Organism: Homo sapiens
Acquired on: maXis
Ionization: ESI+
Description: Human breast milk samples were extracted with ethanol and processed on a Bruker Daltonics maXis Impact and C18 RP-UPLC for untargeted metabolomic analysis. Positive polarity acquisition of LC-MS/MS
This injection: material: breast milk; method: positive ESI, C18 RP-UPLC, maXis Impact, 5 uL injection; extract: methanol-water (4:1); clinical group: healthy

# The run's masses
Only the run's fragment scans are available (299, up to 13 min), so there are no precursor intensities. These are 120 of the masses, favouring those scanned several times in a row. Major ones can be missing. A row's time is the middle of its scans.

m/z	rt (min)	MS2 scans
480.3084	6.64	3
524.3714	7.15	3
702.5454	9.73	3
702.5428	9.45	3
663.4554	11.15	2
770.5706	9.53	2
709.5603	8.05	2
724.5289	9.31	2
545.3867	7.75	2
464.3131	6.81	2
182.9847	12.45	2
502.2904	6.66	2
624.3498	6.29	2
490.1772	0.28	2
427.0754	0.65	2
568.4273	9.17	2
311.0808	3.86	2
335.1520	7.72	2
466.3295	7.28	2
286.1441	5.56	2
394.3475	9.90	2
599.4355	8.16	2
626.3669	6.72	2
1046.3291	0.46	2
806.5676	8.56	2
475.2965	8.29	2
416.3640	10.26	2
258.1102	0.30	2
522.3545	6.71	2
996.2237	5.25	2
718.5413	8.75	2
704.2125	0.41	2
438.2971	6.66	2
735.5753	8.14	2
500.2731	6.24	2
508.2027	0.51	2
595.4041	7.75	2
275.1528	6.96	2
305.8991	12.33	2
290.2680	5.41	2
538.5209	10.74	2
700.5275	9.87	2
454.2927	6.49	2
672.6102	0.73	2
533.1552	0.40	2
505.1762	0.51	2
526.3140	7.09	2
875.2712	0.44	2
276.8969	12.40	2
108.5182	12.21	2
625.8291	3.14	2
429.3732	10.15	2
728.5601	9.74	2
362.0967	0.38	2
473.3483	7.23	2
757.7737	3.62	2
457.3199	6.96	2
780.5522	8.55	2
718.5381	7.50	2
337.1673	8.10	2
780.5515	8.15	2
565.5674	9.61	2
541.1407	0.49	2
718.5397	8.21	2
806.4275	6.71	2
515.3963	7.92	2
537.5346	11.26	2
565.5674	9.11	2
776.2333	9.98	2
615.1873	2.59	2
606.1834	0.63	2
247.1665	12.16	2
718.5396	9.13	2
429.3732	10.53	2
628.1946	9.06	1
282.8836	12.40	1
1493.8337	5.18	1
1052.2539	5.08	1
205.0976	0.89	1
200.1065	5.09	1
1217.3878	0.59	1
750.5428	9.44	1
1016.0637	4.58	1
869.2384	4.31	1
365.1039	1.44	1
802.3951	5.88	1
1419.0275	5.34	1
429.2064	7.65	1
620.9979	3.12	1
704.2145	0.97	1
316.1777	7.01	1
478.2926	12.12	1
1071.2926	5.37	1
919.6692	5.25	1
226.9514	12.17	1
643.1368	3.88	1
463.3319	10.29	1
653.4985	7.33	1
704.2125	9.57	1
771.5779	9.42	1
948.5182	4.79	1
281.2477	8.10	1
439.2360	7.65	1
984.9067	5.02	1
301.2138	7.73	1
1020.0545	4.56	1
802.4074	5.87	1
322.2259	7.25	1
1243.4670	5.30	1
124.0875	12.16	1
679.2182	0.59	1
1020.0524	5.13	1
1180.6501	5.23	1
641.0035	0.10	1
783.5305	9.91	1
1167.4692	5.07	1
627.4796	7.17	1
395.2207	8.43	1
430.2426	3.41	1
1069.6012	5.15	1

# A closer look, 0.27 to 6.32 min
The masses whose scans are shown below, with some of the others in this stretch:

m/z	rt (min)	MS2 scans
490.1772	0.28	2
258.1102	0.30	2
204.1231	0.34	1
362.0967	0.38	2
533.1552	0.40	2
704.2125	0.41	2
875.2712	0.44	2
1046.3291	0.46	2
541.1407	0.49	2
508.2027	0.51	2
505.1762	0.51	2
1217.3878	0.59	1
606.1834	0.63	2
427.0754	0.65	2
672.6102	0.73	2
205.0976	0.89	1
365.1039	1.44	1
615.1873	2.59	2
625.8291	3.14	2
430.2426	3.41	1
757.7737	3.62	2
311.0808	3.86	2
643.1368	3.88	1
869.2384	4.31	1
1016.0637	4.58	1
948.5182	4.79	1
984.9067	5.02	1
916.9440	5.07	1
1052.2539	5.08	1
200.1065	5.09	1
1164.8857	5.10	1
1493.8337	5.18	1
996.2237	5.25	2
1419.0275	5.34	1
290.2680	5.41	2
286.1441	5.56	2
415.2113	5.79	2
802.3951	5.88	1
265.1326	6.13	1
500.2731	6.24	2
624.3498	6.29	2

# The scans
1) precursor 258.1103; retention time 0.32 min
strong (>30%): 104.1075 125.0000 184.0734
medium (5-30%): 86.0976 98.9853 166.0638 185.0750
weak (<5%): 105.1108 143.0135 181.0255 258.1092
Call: C8H20NO6P, seen as [M+H]+. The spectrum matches Glycero-3-phosphocholine, C[N+](C)(C)CCOP(=O)([O-])OCC(O)CO (MSI level 2). Compound class: Lipids and lipid-like molecules > Glycerophospholipids.
Peaks: 258.1092 C8H21NO6P+ precursor; 184.0734 C5H15NO4P+ phosphocholine head group; 181.0255 C5H10O5P+; 166.0638 C5H13NO3P+ (piece *P(=O)([O-])OCC[N+](C)(C)C); 125.0000 C2H6O4P+; 104.1075 C5H14NO+ choline; 98.9853 H4O4P+; 86.0976 C5H12N+

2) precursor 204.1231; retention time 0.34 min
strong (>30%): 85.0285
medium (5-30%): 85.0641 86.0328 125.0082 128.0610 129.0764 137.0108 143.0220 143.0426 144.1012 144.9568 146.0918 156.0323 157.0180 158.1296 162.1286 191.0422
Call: Composition C9H18NO4+; not identified further.
Peaks: 85.0641 C5H9O+; 85.0285 C4H5O2+

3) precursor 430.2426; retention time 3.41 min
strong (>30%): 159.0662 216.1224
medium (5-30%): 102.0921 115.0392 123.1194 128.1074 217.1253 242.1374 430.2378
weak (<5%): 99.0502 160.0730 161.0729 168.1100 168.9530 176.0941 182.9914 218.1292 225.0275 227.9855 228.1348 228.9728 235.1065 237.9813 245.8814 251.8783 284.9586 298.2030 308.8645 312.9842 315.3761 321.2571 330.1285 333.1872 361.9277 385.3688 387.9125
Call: Best ion formula, uncertain: C21H36NO8+. A better scan would help confirm this.

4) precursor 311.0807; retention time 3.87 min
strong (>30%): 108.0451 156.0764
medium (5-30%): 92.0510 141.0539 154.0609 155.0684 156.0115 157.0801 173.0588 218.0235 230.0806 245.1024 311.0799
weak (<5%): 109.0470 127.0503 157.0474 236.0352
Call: [M+H]+ of C12H14N4O4S, probably Sulfadimethoxine, COc1cc(NS(=O)(=O)c2ccc(N)cc2)nc(OC)n1. Likely class: Benzene and substituted derivatives.
Peaks: 311.0799 C12H15N4O4S+ precursor; 218.0235 C6H8N3O4S+ (piece *S(=O)(=O)Nc1cc(OC)nc(OC)n1); 173.0588 C9H7N3O+•; 156.0764 C6H10N3O2+ (piece *Nc1cc(OC)nc(OC)n1); 156.0115 C6H6NO2S+ (piece *S(=O)(=O)c1ccc(N)cc1); 154.0609 C6H8N3O2+ (piece *Nc1cc(OC)nc(OC)n1); 108.0451 C6H6NO+
Structure candidates for C12H14N4O4S [M+H]+, most likely first: Sulfadimethoxine, COc1cc(NS(=O)(=O)c2ccc(N)cc2)nc(OC)n1 (78%); sulphamoprine, COc1cc(OC)nc(NS(=O)(=O)c2ccc(N)cc2)n1 (9%); Sulfadoxine, COc1ncnc(NS(=O)(=O)c2ccc(N)cc2)c1OC (5%); other (8%)

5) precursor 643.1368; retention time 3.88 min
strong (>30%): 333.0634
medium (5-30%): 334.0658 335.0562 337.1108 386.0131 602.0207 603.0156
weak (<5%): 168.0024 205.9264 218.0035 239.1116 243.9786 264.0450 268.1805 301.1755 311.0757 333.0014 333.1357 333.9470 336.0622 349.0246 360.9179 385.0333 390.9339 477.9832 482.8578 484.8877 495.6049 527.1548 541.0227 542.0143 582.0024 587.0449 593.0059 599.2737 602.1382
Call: Comes out with scan 4, and together they fit one molecule, C12H14N4O4S, as [M+H]+ there and [2M+Na]+ here. So this ion is probably C24H28N8NaO8S2+.

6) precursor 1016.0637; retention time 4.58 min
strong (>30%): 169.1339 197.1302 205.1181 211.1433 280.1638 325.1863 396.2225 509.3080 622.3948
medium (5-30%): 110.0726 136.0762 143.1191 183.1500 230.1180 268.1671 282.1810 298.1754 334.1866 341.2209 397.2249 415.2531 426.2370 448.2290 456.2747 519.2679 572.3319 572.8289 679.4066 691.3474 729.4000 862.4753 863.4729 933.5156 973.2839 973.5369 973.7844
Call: By mass alone: 169.1339 C9H17N2O+, 136.0762 C8H10NO+. Formula: undetermined. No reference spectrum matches.

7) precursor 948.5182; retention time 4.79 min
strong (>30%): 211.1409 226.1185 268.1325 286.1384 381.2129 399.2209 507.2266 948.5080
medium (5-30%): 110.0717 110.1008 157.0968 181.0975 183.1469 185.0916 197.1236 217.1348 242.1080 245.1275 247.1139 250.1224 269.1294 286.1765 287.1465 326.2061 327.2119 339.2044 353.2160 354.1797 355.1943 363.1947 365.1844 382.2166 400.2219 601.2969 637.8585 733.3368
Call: By mass alone: 110.0717 C5H8N3+. Formula: undetermined. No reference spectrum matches.

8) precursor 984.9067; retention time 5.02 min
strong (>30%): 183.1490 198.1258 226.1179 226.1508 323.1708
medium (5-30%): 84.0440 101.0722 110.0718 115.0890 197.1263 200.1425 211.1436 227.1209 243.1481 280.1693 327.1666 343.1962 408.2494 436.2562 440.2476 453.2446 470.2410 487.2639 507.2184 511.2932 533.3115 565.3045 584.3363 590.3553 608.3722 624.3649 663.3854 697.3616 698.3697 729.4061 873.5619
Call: By mass alone: 110.0718 C5H8N3+, 84.0440 C4H6NO+. Formula: undetermined. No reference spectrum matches.

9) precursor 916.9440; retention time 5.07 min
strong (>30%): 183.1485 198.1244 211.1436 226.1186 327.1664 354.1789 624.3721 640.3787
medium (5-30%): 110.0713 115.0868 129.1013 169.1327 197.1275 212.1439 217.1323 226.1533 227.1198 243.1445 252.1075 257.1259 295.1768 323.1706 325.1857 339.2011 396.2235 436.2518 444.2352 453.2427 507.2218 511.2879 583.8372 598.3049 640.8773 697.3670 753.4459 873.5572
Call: By mass alone: 115.0868 C5H11N2O+, 110.0713 C5H8N3+. Formula: undetermined. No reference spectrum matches.

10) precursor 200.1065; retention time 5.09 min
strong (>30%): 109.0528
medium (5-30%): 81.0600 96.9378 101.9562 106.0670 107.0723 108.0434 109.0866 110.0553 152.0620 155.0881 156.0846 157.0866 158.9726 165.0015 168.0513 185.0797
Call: C13H14NO+; most likely C13H13NO as [M+H]+. No structure assigned. Likely class: Benzene and substituted derivatives. A better scan would help confirm this.
Peaks: 109.0528 C6H7NO+•; 107.0723 C7H9N+•

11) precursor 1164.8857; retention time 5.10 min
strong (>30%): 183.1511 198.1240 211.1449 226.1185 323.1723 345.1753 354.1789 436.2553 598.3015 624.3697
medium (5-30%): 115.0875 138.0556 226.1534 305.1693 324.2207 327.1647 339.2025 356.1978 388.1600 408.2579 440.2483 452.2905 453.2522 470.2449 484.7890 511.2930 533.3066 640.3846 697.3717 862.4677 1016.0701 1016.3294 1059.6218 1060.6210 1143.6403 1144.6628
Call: By mass alone: 138.0556 C7H8NO2+, 115.0875 C5H11N2O+. Formula: undetermined. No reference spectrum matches.

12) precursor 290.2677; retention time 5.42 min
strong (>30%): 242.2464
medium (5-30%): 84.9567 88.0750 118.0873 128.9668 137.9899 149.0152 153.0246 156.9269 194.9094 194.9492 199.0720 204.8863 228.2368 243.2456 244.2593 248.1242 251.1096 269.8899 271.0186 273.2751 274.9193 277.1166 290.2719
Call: Composition C16H36NO3+; not identified further. A better scan would help confirm this.

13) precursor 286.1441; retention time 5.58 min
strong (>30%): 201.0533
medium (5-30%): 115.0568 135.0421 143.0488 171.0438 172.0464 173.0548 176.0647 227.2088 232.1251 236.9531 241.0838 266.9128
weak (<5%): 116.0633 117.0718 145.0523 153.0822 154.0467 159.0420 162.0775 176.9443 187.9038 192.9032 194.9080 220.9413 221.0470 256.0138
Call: Composition C17H20NO3+; not identified further. A better scan would help confirm this.

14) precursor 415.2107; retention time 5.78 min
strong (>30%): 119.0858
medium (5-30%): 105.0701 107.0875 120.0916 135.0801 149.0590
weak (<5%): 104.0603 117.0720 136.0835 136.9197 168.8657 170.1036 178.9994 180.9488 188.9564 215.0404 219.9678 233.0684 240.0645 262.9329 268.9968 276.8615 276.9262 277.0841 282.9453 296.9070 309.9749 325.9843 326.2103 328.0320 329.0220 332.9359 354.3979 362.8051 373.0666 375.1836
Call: Best ion formula, uncertain: C22H32NaO6+.
Peaks: 135.0801 C9H11O+; 119.0858 C9H11+; 105.0701 C8H9+
Structure candidates for C22H32O6 [M+Na]+, most likely first: CC(=O)OC1(C)C(OC(=O)C2(C)OC2C)CCC2(C)CC(=O)C(=C(C)C)CC21 (47%); other (53%)

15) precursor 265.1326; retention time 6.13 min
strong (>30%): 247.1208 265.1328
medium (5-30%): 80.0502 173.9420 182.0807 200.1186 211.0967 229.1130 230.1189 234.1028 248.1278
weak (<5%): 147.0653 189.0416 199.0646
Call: Best ion formula, uncertain: C17H17N2O+. A better scan would help confirm this.

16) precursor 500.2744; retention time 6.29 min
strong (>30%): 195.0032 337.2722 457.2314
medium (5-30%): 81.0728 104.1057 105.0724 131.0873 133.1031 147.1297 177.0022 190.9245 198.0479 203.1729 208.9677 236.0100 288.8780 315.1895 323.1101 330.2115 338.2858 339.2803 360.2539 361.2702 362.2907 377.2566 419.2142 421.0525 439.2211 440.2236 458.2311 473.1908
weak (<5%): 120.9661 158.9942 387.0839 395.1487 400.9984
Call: Composition C23H44NNaO7P+; not identified further.

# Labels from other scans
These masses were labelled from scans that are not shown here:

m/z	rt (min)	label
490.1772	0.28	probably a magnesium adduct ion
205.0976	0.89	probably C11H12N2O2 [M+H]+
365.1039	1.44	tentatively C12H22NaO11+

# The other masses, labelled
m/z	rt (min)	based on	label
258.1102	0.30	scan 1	putatively Glycero-3-phosphocholine, C8H20NO6P [M+H]+
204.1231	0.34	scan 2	C9H18NO4+
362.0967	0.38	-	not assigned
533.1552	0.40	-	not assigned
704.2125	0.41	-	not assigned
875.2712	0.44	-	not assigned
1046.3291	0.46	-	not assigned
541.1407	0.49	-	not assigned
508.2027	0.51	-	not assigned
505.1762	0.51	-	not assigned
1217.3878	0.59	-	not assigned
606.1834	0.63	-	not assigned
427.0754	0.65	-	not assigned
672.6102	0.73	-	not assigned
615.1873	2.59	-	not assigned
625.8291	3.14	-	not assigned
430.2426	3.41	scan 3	tentatively C21H36NO8+
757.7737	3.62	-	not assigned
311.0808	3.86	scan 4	likely Sulfadimethoxine, C12H14N4O4S [M+H]+, often an added standard
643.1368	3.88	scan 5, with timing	probably [2M+Na]+ of the molecule that gives 311.0808 (likely Sulfadimethoxine), often an added standard
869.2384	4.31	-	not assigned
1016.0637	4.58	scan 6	not assigned
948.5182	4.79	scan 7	not assigned
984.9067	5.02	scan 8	not assigned
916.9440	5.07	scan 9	not assigned
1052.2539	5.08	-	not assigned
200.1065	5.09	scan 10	probably C13H13NO [M+H]+
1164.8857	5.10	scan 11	not assigned
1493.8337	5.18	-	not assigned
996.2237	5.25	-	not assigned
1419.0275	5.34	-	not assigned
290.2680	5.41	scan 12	probably C16H36NO3+
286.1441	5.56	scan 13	probably C17H20NO3+
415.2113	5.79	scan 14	tentatively C22H32NaO6+
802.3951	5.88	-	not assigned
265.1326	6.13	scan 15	tentatively C17H17N2O+
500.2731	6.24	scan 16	probably C23H44NNaO7P+
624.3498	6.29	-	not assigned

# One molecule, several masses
- At 3.86 min, 2 masses probably come from one molecule, likely Sulfadimethoxine (C12H14N4O4S), often an added standard: 311.0808 [M+H]+ and 643.1368 [2M+Na]+.